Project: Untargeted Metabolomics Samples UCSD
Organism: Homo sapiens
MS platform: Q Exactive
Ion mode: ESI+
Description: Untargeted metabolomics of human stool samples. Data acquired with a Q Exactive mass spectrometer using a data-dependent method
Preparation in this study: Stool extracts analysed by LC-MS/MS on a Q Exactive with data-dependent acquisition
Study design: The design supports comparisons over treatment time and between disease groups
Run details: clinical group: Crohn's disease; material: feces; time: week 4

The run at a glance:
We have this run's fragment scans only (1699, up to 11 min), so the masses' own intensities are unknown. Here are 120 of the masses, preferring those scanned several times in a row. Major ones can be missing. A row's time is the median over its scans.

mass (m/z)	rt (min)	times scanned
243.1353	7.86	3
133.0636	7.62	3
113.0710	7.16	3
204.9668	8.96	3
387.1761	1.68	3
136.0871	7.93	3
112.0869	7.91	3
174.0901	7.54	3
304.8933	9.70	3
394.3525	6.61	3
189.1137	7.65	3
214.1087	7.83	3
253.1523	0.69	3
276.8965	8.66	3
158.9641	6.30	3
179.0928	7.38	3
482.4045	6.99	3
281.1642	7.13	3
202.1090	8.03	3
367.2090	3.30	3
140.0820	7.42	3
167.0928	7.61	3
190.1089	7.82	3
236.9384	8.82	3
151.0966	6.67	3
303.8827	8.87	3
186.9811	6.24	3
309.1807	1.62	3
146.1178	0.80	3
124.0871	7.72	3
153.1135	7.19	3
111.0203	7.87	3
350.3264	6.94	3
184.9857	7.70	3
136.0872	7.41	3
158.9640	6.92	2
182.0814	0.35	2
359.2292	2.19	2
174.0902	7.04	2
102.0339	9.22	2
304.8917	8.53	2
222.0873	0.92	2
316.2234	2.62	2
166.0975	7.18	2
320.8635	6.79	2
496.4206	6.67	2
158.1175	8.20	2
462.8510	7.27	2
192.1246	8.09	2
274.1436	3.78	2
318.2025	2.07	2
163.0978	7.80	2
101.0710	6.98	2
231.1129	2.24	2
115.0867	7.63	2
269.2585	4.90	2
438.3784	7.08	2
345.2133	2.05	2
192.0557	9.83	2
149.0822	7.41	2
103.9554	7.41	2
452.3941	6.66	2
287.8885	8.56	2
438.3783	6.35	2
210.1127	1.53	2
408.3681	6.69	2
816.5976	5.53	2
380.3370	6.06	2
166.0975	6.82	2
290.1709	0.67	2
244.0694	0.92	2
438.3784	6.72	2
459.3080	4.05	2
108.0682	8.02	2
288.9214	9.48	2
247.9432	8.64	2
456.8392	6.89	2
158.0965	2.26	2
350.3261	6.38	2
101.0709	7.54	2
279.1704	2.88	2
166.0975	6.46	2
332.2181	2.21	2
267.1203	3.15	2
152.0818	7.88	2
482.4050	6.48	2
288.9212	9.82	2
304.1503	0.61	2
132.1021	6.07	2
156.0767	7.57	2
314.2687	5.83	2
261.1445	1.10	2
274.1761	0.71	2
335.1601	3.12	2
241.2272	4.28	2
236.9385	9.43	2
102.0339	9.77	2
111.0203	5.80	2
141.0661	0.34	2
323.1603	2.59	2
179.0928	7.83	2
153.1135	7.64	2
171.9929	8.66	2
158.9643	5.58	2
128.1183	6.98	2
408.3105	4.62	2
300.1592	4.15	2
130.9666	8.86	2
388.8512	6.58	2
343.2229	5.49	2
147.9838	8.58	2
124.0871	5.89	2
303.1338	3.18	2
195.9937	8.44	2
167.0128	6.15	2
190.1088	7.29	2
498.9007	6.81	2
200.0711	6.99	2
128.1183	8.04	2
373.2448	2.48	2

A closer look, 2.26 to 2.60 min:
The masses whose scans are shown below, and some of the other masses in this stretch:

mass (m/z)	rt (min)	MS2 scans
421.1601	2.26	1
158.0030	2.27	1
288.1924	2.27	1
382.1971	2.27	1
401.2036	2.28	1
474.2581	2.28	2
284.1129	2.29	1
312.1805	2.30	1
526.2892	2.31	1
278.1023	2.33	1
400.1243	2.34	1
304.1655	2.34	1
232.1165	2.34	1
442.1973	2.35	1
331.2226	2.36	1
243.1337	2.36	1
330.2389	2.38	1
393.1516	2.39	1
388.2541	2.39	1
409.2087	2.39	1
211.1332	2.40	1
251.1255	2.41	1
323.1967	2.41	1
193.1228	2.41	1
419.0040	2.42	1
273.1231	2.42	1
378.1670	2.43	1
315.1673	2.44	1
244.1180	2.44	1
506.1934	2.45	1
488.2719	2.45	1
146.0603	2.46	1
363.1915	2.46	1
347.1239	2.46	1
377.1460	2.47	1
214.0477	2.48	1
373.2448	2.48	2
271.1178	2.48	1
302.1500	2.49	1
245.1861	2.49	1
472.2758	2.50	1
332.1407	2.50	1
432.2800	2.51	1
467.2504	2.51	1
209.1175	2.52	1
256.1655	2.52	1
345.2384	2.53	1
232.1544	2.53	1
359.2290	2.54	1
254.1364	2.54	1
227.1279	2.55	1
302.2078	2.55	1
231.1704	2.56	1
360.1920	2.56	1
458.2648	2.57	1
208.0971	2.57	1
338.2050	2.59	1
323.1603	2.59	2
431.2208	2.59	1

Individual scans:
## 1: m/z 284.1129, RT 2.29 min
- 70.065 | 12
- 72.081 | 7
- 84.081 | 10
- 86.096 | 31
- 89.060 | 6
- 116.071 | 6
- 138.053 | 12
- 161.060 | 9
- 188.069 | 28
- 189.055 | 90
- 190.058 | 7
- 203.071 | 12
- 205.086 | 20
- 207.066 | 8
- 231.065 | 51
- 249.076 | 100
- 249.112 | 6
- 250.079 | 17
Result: Ion formula C13H18NO6+; adduct and structure open.
Peak formulas, by exact mass:
- 249.076 C13H13O5+ (H2O + NH3 lost)
- 231.065 C13H11O4+ (2 H2O + NH3 lost)
- 207.066 C11H11O4+ (C2H7NO2 lost)
- 205.086 C12H13O3+ (CH5NO3 lost)
- 203.071 C12H11O3+
- 189.055 C11H9O3+
- 161.060 C10H9O2+
- 89.060 C4H9O2+

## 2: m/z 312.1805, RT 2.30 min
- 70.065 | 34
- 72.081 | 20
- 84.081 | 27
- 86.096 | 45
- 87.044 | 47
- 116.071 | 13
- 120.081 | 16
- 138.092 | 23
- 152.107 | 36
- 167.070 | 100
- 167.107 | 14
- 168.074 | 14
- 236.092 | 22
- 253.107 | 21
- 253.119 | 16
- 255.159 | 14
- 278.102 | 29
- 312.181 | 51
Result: Tentative composition C16H26NO5+.
Peak formulas, by exact mass:
- 312.181 C16H26NO5+ precursor
- 255.159 C14H23O4+ (C2H3NO lost)
- 253.107 C13H17O5+ (C3H9N lost)
- 167.107 C10H15O2+
- 167.070 C9H11O3+
- 152.107 C9H14NO+
- 138.092 C8H12NO+
- 120.081 C8H10N+
- 116.071 C5H10NO2+
- 87.044 C4H7O2+
- 86.096 C5H12N+
- 84.081 C5H10N+
- 72.081 C4H10N+
- 70.065 C4H8N+

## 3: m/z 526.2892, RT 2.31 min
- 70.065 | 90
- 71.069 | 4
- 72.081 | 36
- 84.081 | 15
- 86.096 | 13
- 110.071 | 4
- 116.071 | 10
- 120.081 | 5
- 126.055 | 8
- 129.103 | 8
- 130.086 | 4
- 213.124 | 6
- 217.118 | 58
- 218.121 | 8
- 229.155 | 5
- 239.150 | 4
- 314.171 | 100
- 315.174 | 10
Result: Tentative composition C24H40N5O8+.
Peak formulas, by exact mass:
- 314.171 C14H24N3O5+
- 229.155 C11H21N2O3+
- 217.118 C9H17N2O4+
- 213.124 C10H17N2O3+
- 129.103 C6H13N2O+
- 126.055 C6H8NO2+
- 120.081 C8H10N+
- 116.071 C5H10NO2+
- 86.096 C5H12N+
- 84.081 C5H10N+
- 72.081 C4H10N+
- 70.065 C4H8N+

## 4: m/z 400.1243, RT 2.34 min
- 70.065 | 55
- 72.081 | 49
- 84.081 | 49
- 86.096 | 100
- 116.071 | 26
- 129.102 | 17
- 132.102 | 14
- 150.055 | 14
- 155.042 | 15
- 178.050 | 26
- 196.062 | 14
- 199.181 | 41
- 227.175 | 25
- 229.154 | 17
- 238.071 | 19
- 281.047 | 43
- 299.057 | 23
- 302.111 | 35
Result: Ion formula C17H22NO10+; adduct and structure open. This scan alone may not settle the call.
Ranked candidates:
- CC(=O)NC1C(O)C=C(C(=O)O)OC1C(OC(C)=O)C(COC(C)=O)OC(C)=O as [M+H-H2O]+: 27%
- CC(=O)OCC(OC(C)=O)C(OC(C)=O)C1OC(C(=O)O)=CC2OC(C)=NC21 as [M+H]+: 18%
- CC(=O)NC1C(C(=O)CC(=O)O)OC(COC(C)=O)C(OC(C)=O)C1OC(C)=O as [M+H-H2O]+: 3%
- not listed: 52%
Peak formulas, by exact mass:
- 238.071 C11H12NO5+
- 196.062 C9H10NO4+
- 178.050 C9H8NO3+
- 150.055 C8H8NO2+
- 132.102 C6H14NO2+
- 116.071 C5H10NO2+
- 86.096 C5H12N+
- 84.081 C5H10N+
- 72.081 C4H10N+
- 70.065 C4H8N+

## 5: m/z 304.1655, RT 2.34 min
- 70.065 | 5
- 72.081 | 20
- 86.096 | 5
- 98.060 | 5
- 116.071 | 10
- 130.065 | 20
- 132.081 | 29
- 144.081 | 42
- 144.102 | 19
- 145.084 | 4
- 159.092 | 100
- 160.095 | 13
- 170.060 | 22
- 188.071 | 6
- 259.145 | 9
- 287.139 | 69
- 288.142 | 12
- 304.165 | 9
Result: Likely tryptophylvaline, CC(C)C(NC(=O)C(N)Cc1c[nH]c2ccccc12)C(=O)O or a close isomer (C16H21N3O3, [M+H]+). Class: Carboxylic acids and derivatives.
Peak formulas, by exact mass:
- 304.165 C16H22N3O3+ precursor
- 287.139 C16H19N2O3+ (NH3 lost)
- 259.145 C15H19N2O2+ (CH3NO lost)
- 188.071 C11H10NO2+
- 170.060 C11H8NO+
- 159.092 C10H11N2+
- 144.102 C7H14NO2+
- 144.081 C10H10N+
- 132.081 C9H10N+
- 130.065 C9H8N+
- 116.071 C5H10NO2+
- 98.060 C5H8NO+
- 86.096 C5H12N+
- 72.081 C4H10N+
- 70.065 C4H8N+

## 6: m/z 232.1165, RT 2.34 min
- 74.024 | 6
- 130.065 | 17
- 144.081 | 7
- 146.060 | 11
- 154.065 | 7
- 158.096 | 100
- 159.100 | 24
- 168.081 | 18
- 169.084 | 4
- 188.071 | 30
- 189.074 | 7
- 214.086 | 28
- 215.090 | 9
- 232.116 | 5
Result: Tentatively Tetrahydroharman-3-carboxylic acid, CC1NC(C(=O)O)Cc2c1[nH]c1ccccc21 (C13H14N2O2, [M+H]+). Class: Harmala alkaloids. The selected precursor is its M+1 isotope peak.

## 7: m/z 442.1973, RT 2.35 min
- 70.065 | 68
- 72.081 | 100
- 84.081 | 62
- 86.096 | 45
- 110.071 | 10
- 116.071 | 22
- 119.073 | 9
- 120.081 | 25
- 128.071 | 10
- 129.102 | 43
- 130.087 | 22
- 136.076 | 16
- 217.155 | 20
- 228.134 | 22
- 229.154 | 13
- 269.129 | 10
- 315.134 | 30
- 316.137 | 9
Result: Likely formula C23H27N3O6 ([M+H]+, ion C23H28N3O6+). Class: Carboxylic acids and derivatives. This scan alone may not settle the call.
Ranked candidates for C23H27N3O6 [M+H]+:
- CC(C)C1NC(=O)C(N)Cc2ccc(O)c(c2)Oc2ccc(cc2)CC(C(=O)O)NC1=O (in silico): 15%
- not listed: 85%
Peak formulas, by exact mass:
- 315.134 C17H19N2O4+
- 269.129 C16H17N2O2+
- 229.154 C11H21N2O3+
- 228.134 C10H18N3O3+
- 217.155 C10H21N2O3+
- 136.076 C8H10NO+
- 130.087 C6H12NO2+
- 129.102 C6H13N2O+
- 128.071 C6H10NO2+
- 120.081 C8H10N+
- 116.071 C5H10NO2+
- 110.071 C5H8N3+
- 86.096 C5H12N+
- 84.081 C5H10N+
- 72.081 C4H10N+
- 70.065 C4H8N+

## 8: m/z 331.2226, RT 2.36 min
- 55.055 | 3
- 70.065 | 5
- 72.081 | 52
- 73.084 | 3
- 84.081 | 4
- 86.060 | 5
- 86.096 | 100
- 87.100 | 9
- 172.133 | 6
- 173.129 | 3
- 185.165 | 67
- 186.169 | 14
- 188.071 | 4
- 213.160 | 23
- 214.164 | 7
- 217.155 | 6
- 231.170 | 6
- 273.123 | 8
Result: Likely formula C16H30N2O5 ([M+H]+, ion C16H31N2O5+). Class: Carboxylic acids and derivatives.
Peak formulas, by exact mass:
- 231.170 C11H23N2O3+
- 217.155 C10H21N2O3+
- 213.160 C11H21N2O2+
- 185.165 C10H21N2O+
- 172.133 C9H18NO2+
- 86.096 C5H12N+
- 86.060 C4H8NO+
- 72.081 C4H10N+
- 70.065 C4H8N+

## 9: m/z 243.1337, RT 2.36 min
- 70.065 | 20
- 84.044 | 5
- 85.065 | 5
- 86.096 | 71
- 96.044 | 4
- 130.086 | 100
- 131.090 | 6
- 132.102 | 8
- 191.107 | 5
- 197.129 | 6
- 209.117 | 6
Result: Ion formula C11H19N2O4+; adduct and structure open. Class: Carboxylic acids and derivatives.
Peak formulas, by exact mass:
- 197.129 C10H17N2O2+ (CH2O2 lost)
- 132.102 C6H14NO2+
- 130.086 C6H12NO2+
- 96.044 C5H6NO+
- 86.096 C5H12N+
- 85.065 C5H9O+
- 84.044 C4H6NO+
- 70.065 C4H8N+

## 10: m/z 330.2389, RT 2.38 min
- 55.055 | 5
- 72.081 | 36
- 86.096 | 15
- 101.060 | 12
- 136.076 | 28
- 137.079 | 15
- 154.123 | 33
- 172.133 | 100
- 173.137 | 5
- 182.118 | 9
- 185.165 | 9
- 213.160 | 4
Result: Likely formula C16H31N3O4 ([M+H]+, ion C16H32N3O4+).
Peak formulas, by exact mass:
- 213.160 C11H21N2O2+
- 185.165 C10H21N2O+
- 182.118 C10H16NO2+
- 172.133 C9H18NO2+
- 154.123 C9H16NO+
- 136.076 C8H10NO+
- 101.060 C5H9O2+
- 86.096 C5H12N+
- 72.081 C4H10N+
- 55.055 C4H7+

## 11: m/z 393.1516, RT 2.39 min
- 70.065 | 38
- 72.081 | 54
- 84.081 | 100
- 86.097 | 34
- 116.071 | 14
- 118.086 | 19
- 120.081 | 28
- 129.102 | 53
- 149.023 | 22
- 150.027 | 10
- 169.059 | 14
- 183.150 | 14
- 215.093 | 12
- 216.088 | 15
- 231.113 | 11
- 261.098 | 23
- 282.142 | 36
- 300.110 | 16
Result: By mass alone: 129.102 C6H13N2O+, 120.081 C8H10N+, 118.086 C5H12NO2+, 116.071 C5H10NO2+, 86.097 C5H12N+, 84.081 C5H10N+, 72.081 C4H10N+, 70.065 C4H8N+. Possible markers: 120.081 (phenylalanine immonium), 86.097 (leucine or isoleucine immonium), 84.081 (lysine or pipecolate immonium). Formula candidates: C16H21N6O6+, score 0.27. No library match.

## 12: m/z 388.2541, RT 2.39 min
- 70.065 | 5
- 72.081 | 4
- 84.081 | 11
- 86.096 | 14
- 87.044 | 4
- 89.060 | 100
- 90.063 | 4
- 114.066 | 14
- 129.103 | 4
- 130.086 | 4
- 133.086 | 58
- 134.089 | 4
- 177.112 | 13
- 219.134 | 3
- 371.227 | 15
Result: [M+NH4]+ of C16H34O9, probably Octaethylene glycol, OCCOCCOCCOCCOCCOCCOCCOCCO.
Ranked candidates for C16H34O9 [M+NH4]+:
- Octaethylene glycol, OCCOCCOCCOCCOCCOCCOCCOCCO: 88%
- not listed: 12%
Peak formulas, by exact mass:
- 371.227 C16H35O9+ (NH3 lost)
- 177.112 C8H17O4+
- 133.086 C6H13O3+
- 89.060 C4H9O2+

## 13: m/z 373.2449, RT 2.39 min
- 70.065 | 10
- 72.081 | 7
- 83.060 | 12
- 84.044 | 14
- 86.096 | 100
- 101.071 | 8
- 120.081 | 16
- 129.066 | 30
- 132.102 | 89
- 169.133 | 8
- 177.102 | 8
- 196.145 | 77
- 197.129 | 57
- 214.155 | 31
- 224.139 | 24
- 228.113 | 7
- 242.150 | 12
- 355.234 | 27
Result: Likely formula C17H32N4O5 ([M+H]+, ion C17H33N4O5+).
Ranked candidates for C17H32N4O5 [M+H]+:
- Gln-Ile-Leu, CCC(C)C(NC(=O)C(N)CCC(N)=O)C(=O)NC(CC(C)C)C(=O)O: 8%
- Gln-Leu-Ile, CCC(C)C(NC(=O)C(CC(C)C)NC(=O)C(N)CCC(N)=O)C(=O)O: 5%
- Gln-Leu-Leu, CC(C)CC(NC(=O)C(CC(C)C)NC(=O)C(N)CCC(N)=O)C(=O)O: 5%
- not listed: 82%
Peak formulas, by exact mass:
- 355.234 C17H31N4O4+ (H2O lost)
- 242.150 C11H20N3O3+
- 224.139 C11H18N3O2+
- 214.155 C10H20N3O2+
- 197.129 C10H17N2O2+
- 196.145 C10H18N3O+
- 177.102 C10H13N2O+
- 169.133 C9H17N2O+
- 132.102 C6H14NO2+
- 129.066 C5H9N2O2+
- 120.081 C8H10N+
- 101.071 C4H9N2O+
- 86.096 C5H12N+
- 84.044 C4H6NO+
- 83.060 C4H7N2+
- 72.081 C4H10N+
- 70.065 C4H8N+

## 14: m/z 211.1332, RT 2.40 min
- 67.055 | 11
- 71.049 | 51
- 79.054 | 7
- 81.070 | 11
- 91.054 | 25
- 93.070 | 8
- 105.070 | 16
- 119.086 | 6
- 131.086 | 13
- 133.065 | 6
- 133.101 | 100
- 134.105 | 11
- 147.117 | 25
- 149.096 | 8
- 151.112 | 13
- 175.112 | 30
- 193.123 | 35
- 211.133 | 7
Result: Likely formula C12H18O3 ([M+H]+, ion C12H19O3+).
Ranked candidates for C12H18O3 [M+H]+:
- Jasmonic acid, CCC=CCC1C(=O)CCC1CC(=O)O: 40%
- not listed: 60%
Peak formulas, by exact mass:
- 211.133 C12H19O3+ precursor
- 193.123 C12H17O2+ (H2O lost)
- 175.112 C12H15O+ (2 H2O lost)
- 151.112 C10H15O+ (C2H4O2 lost)
- 149.096 C10H13O+ (C2H6O2 lost)
- 147.117 C11H15+ (CH2O2 + H2O lost)
- 133.101 C10H13+ (C2H6O3 lost)
- 133.065 C9H9O+
- 131.086 C10H11+
- 119.086 C9H11+ (C3H8O3 lost)
- 105.070 C8H9+
- 93.070 C7H9+
- 91.054 C7H7+
- 81.070 C6H9+
- 79.054 C6H7+
- 71.049 C4H7O+
- 67.055 C5H7+

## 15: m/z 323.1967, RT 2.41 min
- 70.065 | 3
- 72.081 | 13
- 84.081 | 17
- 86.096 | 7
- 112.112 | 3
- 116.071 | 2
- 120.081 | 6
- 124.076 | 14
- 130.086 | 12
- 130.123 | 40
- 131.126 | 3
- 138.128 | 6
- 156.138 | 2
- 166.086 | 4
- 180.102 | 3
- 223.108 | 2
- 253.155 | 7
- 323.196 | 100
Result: Likely formula C17H26N2O4 ([M+H]+, ion C17H27N2O4+).
Peak formulas, by exact mass:
- 323.196 C17H27N2O4+ precursor
- 253.155 C13H21N2O3+ (C4H6O lost)
- 223.108 C11H15N2O3+
- 180.102 C10H14NO2+
- 166.086 C9H12NO2+
- 156.138 C9H18NO+
- 138.128 C9H16N+
- 130.123 C7H16NO+
- 130.086 C6H12NO2+
- 124.076 C7H10NO+
- 120.081 C8H10N+
- 116.071 C5H10NO2+
- 112.112 C7H14N+
- 86.096 C5H12N+
- 84.081 C5H10N+
- 72.081 C4H10N+
- 70.065 C4H8N+

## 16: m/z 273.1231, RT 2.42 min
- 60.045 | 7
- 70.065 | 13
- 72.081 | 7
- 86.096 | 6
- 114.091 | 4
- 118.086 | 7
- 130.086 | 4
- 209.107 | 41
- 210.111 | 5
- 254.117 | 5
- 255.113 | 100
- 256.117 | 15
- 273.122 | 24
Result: Likely formula C15H16N2O3 ([M+H]+, ion C15H17N2O3+).
Peak formulas, by exact mass:
- 273.122 C15H17N2O3+ precursor
- 255.113 C15H15N2O2+ (H2O lost)
- 209.107 C14H13N2+ (CH2O2 + H2O lost)
- 118.086 C5H12NO2+
- 114.091 C6H12NO+
- 86.096 C5H12N+
- 72.081 C4H10N+
- 70.065 C4H8N+
- 60.045 C2H6NO+

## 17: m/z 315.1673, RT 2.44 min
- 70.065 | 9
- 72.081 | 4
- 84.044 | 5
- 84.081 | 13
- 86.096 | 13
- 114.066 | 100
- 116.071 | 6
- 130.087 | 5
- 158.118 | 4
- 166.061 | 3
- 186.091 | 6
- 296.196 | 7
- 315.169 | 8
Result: By mass alone: 116.071 C5H10NO2+, 114.066 C4H8N3O+, 86.096 C5H12N+, 84.081 C5H10N+, 70.065 C4H8N+. No formula scored well. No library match.

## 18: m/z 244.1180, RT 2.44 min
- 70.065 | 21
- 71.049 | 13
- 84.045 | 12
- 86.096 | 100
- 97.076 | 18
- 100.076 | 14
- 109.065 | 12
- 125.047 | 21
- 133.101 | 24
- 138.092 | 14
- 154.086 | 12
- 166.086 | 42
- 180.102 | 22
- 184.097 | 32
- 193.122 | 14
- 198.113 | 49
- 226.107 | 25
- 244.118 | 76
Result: Likely formula C11H17NO5 ([M+H]+, ion C11H18NO5+).
Peak formulas, by exact mass:
- 244.118 C11H18NO5+ precursor
- 226.107 C11H16NO4+ (H2O lost)
- 198.113 C10H16NO3+ (CH2O2 lost)
- 184.097 C9H14NO3+ (C2H4O2 lost)
- 180.102 C10H14NO2+ (CH2O2 + H2O lost)
- 166.086 C9H12NO2+ (C2H6O3 lost)
- 154.086 C8H12NO2+ (C3H6O3 lost)
- 138.092 C8H12NO+
- 133.101 C10H13+
- 125.047 C6H7NO2+•
- 109.065 C7H9O+
- 100.076 C5H10NO+
- 86.096 C5H12N+
- 84.045 C4H6NO+
- 71.049 C4H7O+
- 70.065 C4H8N+

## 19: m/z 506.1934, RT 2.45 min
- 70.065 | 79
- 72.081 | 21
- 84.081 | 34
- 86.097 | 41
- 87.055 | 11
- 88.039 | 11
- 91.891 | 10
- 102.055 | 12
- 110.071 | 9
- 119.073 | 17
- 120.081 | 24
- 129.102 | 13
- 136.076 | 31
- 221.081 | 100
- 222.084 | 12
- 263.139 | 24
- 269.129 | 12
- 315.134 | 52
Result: Likely formula C27H27N3O7 ([M+H]+, ion C27H28N3O7+). This scan alone may not settle the call.
Peak formulas, by exact mass:
- 315.134 C17H19N2O4+
- 269.129 C16H17N2O2+
- 263.139 C14H19N2O3+
- 221.081 C12H13O4+
- 136.076 C8H10NO+
- 129.102 C6H13N2O+
- 120.081 C8H10N+
- 119.073 C8H9N+•
- 110.071 C5H8N3+
- 102.055 C4H8NO2+
- 88.039 C3H6NO2+
- 87.055 C3H7N2O+
- 86.097 C5H12N+
- 84.081 C5H10N+
- 72.081 C4H10N+
- 70.065 C4H8N+

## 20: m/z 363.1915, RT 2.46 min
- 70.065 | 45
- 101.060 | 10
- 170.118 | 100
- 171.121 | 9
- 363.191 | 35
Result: Likely formula C19H26N2O5 ([M+H]+, ion C19H27N2O5+).
Peak formulas, by exact mass:
- 363.191 C19H27N2O5+ precursor
- 170.118 C9H16NO2+
- 101.060 C5H9O2+
- 70.065 C4H8N+

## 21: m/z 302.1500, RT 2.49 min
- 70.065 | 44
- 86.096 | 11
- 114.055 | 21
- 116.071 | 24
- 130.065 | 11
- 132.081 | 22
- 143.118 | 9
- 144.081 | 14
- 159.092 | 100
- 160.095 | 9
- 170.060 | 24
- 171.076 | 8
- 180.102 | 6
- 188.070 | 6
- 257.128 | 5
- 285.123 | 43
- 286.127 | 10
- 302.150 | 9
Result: Tentative: trp-pro (C16H19N3O3, [M+H]+), NC(Cc1c[nH]c2ccccc12)C(=O)N1CCCC1C(=O)O, or a close isomer.
Peak formulas, by exact mass:
- 302.150 C16H20N3O3+ precursor
- 285.123 C16H17N2O3+ (NH3 lost)
- 257.128 C15H17N2O2+ (CH3NO lost)
- 170.060 C11H8NO+
- 159.092 C10H11N2+
- 144.081 C10H10N+
- 132.081 C9H10N+

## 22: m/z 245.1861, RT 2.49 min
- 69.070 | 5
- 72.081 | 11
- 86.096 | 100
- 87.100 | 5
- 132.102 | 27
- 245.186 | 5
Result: H-Leu-Ile-OH, C12H24N2O3, [M+H]+, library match (level 2). SMILES C(NC(=O)C(N)CC(C)C)(C(=O)O)C(C)CC Regioisomers cannot be ruled out by MS2.
Peak formulas, by exact mass:
- 245.186 C12H25N2O3+ precursor
- 132.102 C6H14NO2+
- 86.096 C5H12N+
- 72.081 C4H10N+
- 69.070 C5H9+

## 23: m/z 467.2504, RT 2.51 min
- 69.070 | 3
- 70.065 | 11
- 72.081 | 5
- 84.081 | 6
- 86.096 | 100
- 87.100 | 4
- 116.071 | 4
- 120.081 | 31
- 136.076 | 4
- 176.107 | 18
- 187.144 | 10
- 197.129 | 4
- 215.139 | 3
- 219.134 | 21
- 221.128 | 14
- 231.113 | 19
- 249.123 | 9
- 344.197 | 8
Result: Likely formula C22H34N4O7 ([M+H]+, ion C22H35N4O7+). Class: Polypeptides.
Ranked candidates for C22H34N4O7 [M+H]+:
- CCC(C)C(NC(=O)C(NC(=O)C(N)Cc1ccccc1)C(C)O)C(=O)NC(CO)C(=O)O (in silico): 15%
- not listed: 85%
Peak formulas, by exact mass:
- 344.197 C19H26N3O3+
- 249.123 C13H17N2O3+
- 231.113 C13H15N2O2+
- 221.128 C12H17N2O2+
- 219.134 C9H19N2O4+
- 187.144 C9H19N2O2+
- 176.107 C11H14NO+
- 120.081 C8H10N+
- 86.096 C5H12N+
- 84.081 C5H10N+
- 72.081 C4H10N+
- 70.065 C4H8N+

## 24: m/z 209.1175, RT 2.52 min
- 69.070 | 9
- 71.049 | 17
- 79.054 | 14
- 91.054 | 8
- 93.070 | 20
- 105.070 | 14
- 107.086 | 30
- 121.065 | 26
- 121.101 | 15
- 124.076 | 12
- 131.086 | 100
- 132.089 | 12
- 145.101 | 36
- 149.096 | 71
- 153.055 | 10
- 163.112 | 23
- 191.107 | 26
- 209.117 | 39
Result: Ion formula C12H17O3+; adduct and structure open.
Peak formulas, by exact mass:
- 209.117 C12H17O3+ precursor
- 191.107 C12H15O2+ (H2O lost)
- 163.112 C11H15O+ (CH2O2 lost)
- 153.055 C8H9O3+ (C4H8 lost)
- 149.096 C10H13O+ (C2H4O2 lost)
- 145.101 C11H13+ (CH2O2 + H2O lost)
- 131.086 C10H11+ (C2H6O3 lost)
- 121.101 C9H13+ (C3H4O3 lost)
- 121.065 C8H9O+ (C4H8O2 lost)
- 107.086 C8H11+
- 105.070 C8H9+
- 93.070 C7H9+
- 91.054 C7H7+
- 79.054 C6H7+
- 71.049 C4H7O+
- 69.070 C5H9+

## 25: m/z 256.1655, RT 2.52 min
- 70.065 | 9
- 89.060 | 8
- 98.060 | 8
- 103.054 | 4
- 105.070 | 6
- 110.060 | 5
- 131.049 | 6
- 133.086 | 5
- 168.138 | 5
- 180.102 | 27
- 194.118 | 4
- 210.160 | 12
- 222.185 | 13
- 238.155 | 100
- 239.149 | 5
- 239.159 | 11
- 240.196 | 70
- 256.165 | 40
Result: Tentative composition C12H22N3O3+. Another ion of the same compound would help confirm this.
Peak formulas, by exact mass:
- 256.165 C12H22N3O3+ precursor
- 238.155 C12H20N3O2+ (H2O lost)
- 210.160 C11H20N3O+ (CH2O2 lost)
- 194.118 C11H16NO2+ (CH6N2O lost)
- 180.102 C10H14NO2+ (C2H8N2O lost)
- 168.138 C10H18NO+ (C2H4N2O2 lost)
- 131.049 C9H7O+
- 110.060 C6H8NO+
- 105.070 C8H9+
- 103.054 C8H7+
- 98.060 C5H8NO+
- 70.065 C4H8N+

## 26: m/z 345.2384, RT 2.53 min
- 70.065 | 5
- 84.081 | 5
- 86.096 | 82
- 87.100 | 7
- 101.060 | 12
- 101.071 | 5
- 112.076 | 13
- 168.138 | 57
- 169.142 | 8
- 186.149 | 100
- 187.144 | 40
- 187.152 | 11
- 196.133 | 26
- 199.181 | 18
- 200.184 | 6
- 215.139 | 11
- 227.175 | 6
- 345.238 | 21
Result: Likely formula C17H32N2O5 ([M+H]+, ion C17H33N2O5+).
Peak formulas, by exact mass:
- 345.238 C17H33N2O5+ precursor
- 227.175 C12H23N2O2+
- 215.139 C10H19N2O3+
- 199.181 C11H23N2O+
- 196.133 C11H18NO2+
- 187.144 C9H19N2O2+
- 186.149 C10H20NO2+
- 168.138 C10H18NO+
- 112.076 C6H10NO+
- 101.071 C4H9N2O+
- 101.060 C5H9O2+
- 86.096 C5H12N+
- 84.081 C5H10N+
- 70.065 C4H8N+

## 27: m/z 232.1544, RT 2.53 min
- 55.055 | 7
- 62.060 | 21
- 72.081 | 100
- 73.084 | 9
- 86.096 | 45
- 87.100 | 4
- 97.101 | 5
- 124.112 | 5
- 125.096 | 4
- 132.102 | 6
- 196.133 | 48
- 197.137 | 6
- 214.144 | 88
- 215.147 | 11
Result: Ion formula C11H22NO4+; adduct and structure open.
Peak formulas, by exact mass:
- 214.144 C11H20NO3+ (H2O lost)
- 196.133 C11H18NO2+ (2 H2O lost)
- 132.102 C6H14NO2+
- 125.096 C8H13O+
- 124.112 C8H14N+
- 97.101 C7H13+
- 86.096 C5H12N+
- 72.081 C4H10N+
- 62.060 C2H8NO+
- 55.055 C4H7+

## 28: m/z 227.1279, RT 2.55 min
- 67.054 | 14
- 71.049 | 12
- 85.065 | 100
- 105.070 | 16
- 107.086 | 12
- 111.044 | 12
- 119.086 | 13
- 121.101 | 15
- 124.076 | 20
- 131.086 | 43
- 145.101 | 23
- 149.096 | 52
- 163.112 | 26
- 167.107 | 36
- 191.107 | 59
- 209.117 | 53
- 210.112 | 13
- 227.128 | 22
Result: C12H18O4, [M+H]+: 12-hydroxyjasmonic acid or an isomer (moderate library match). O=C(O)CC1CCC(=O)C1CC=CCCO.
Peak formulas, by exact mass:
- 227.128 C12H19O4+ precursor
- 209.117 C12H17O3+ (H2O lost)
- 191.107 C12H15O2+ (2 H2O lost)
- 167.107 C10H15O2+ (C2H4O2 lost)
- 163.112 C11H15O+ (CH2O2 + H2O lost)
- 149.096 C10H13O+ (C2H6O3 lost)
- 145.101 C11H13+
- 131.086 C10H11+
- 119.086 C9H11+
- 111.044 C6H7O2+
- 105.070 C8H9+
- 85.065 C5H9O+
- 71.049 C4H7O+
- 67.054 C5H7+

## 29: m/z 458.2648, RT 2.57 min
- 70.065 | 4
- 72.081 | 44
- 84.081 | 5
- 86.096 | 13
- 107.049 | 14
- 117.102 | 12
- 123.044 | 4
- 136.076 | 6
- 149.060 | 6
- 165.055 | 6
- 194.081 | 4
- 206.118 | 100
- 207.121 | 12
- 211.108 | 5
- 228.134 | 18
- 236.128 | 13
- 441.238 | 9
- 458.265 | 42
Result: Likely formula C25H35N3O5 ([M+H]+, ion C25H36N3O5+).
Ranked candidates for C25H35N3O5 [M+H]+:
- O=C(CCc1ccc(O)c(O)c1)NCCCCNCCCNC(=O)CCc1ccc(O)cc1 (in silico): 7%
- NCCCCN(CCCNC(=O)CCc1ccc(O)cc1)C(=O)CCc1ccc(O)c(O)c1 (in silico): 5%
- not listed: 88%
Peak formulas, by exact mass:
- 458.265 C25H36N3O5+ precursor
- 441.238 C25H33N2O5+ (NH3 lost)
- 236.128 C13H18NO3+
- 228.134 C10H18N3O3+
- 211.108 C10H15N2O3+
- 206.118 C12H16NO2+
- 165.055 C9H9O3+
- 149.060 C9H9O2+
- 136.076 C8H10NO+
- 117.102 C5H13N2O+
- 107.049 C7H7O+
- 86.096 C5H12N+
- 84.081 C5H10N+
- 72.081 C4H10N+
- 70.065 C4H8N+

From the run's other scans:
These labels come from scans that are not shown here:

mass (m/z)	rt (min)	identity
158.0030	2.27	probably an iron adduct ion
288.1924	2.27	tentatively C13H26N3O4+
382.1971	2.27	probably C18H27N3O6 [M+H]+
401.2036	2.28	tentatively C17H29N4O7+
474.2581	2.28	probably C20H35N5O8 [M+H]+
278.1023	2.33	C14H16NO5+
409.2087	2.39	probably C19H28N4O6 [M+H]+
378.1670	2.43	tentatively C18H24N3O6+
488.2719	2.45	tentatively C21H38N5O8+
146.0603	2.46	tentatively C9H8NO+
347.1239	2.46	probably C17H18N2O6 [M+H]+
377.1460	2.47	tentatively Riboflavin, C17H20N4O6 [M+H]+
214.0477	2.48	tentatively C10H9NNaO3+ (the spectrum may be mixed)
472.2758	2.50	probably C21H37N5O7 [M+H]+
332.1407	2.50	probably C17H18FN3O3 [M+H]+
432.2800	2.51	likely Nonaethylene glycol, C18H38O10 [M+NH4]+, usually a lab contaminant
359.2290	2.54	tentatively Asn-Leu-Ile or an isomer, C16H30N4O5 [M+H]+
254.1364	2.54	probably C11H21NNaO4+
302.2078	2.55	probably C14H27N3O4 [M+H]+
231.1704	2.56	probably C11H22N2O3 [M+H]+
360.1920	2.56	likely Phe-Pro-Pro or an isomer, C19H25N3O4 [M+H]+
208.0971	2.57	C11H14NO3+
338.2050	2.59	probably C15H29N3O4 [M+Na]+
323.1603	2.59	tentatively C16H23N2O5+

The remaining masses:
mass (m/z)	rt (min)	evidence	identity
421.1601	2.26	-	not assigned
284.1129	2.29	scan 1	C13H18NO6+
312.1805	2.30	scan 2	tentatively C16H26NO5+
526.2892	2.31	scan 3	tentatively C24H40N5O8+
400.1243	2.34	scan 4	probably C17H22NO10+
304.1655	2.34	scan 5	likely tryptophylvaline or an isomer, C16H21N3O3 [M+H]+
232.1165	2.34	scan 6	perhaps an isotope peak of C13H15N2O2+
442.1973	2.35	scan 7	probably C23H27N3O6 [M+H]+
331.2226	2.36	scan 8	probably C16H30N2O5 [M+H]+
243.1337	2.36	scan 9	C11H19N2O4+
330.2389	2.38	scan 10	probably C16H31N3O4 [M+H]+
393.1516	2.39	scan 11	not assigned
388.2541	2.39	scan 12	likely Octaethylene glycol, C16H34O9 [M+NH4]+, usually a lab contaminant
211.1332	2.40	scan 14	probably C12H18O3 [M+H]+
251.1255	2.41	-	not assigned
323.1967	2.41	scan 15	probably C17H26N2O4 [M+H]+
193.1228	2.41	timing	probably [M+H-H2O]+ of the molecule that gives 211.1332 (C12H18O3)
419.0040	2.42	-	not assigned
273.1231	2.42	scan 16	probably C15H16N2O3 [M+H]+
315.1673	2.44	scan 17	not assigned
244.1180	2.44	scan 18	probably C11H17NO5 [M+H]+
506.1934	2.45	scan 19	probably C27H27N3O7 [M+H]+
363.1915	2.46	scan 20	probably C19H26N2O5 [M+H]+
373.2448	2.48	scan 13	probably C17H32N4O5 [M+H]+
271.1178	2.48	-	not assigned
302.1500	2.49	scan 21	tentatively trp-pro or an isomer, C16H19N3O3 [M+H]+
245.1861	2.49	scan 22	putatively H-Leu-Ile-OH or an isomer, C12H24N2O3 [M+H]+
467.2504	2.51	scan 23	probably C22H34N4O7 [M+H]+
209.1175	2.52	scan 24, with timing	probably [M+H-H2O]+ of the molecule that gives 227.1279 (tentatively 12-hydroxyjasmonic acid or an isomer)
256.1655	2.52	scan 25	tentatively C12H22N3O3+
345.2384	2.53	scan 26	probably C17H32N2O5 [M+H]+
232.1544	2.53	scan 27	C11H22NO4+
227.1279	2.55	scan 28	tentatively 12-hydroxyjasmonic acid or an isomer, C12H18O4 [M+H]+
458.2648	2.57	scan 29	probably C25H35N3O5 [M+H]+
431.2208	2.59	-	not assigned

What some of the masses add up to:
- At 2.40 min, 2 masses probably come from one molecule, C12H18O3: 211.1332 [M+H]+ and 193.1228 [M+H-H2O]+.
- At 2.55 min, 2 masses probably come from one molecule, tentatively 12-hydroxyjasmonic acid or an isomer (C12H18O4): 227.1279 [M+H]+ and 209.1175 [M+H-H2O]+.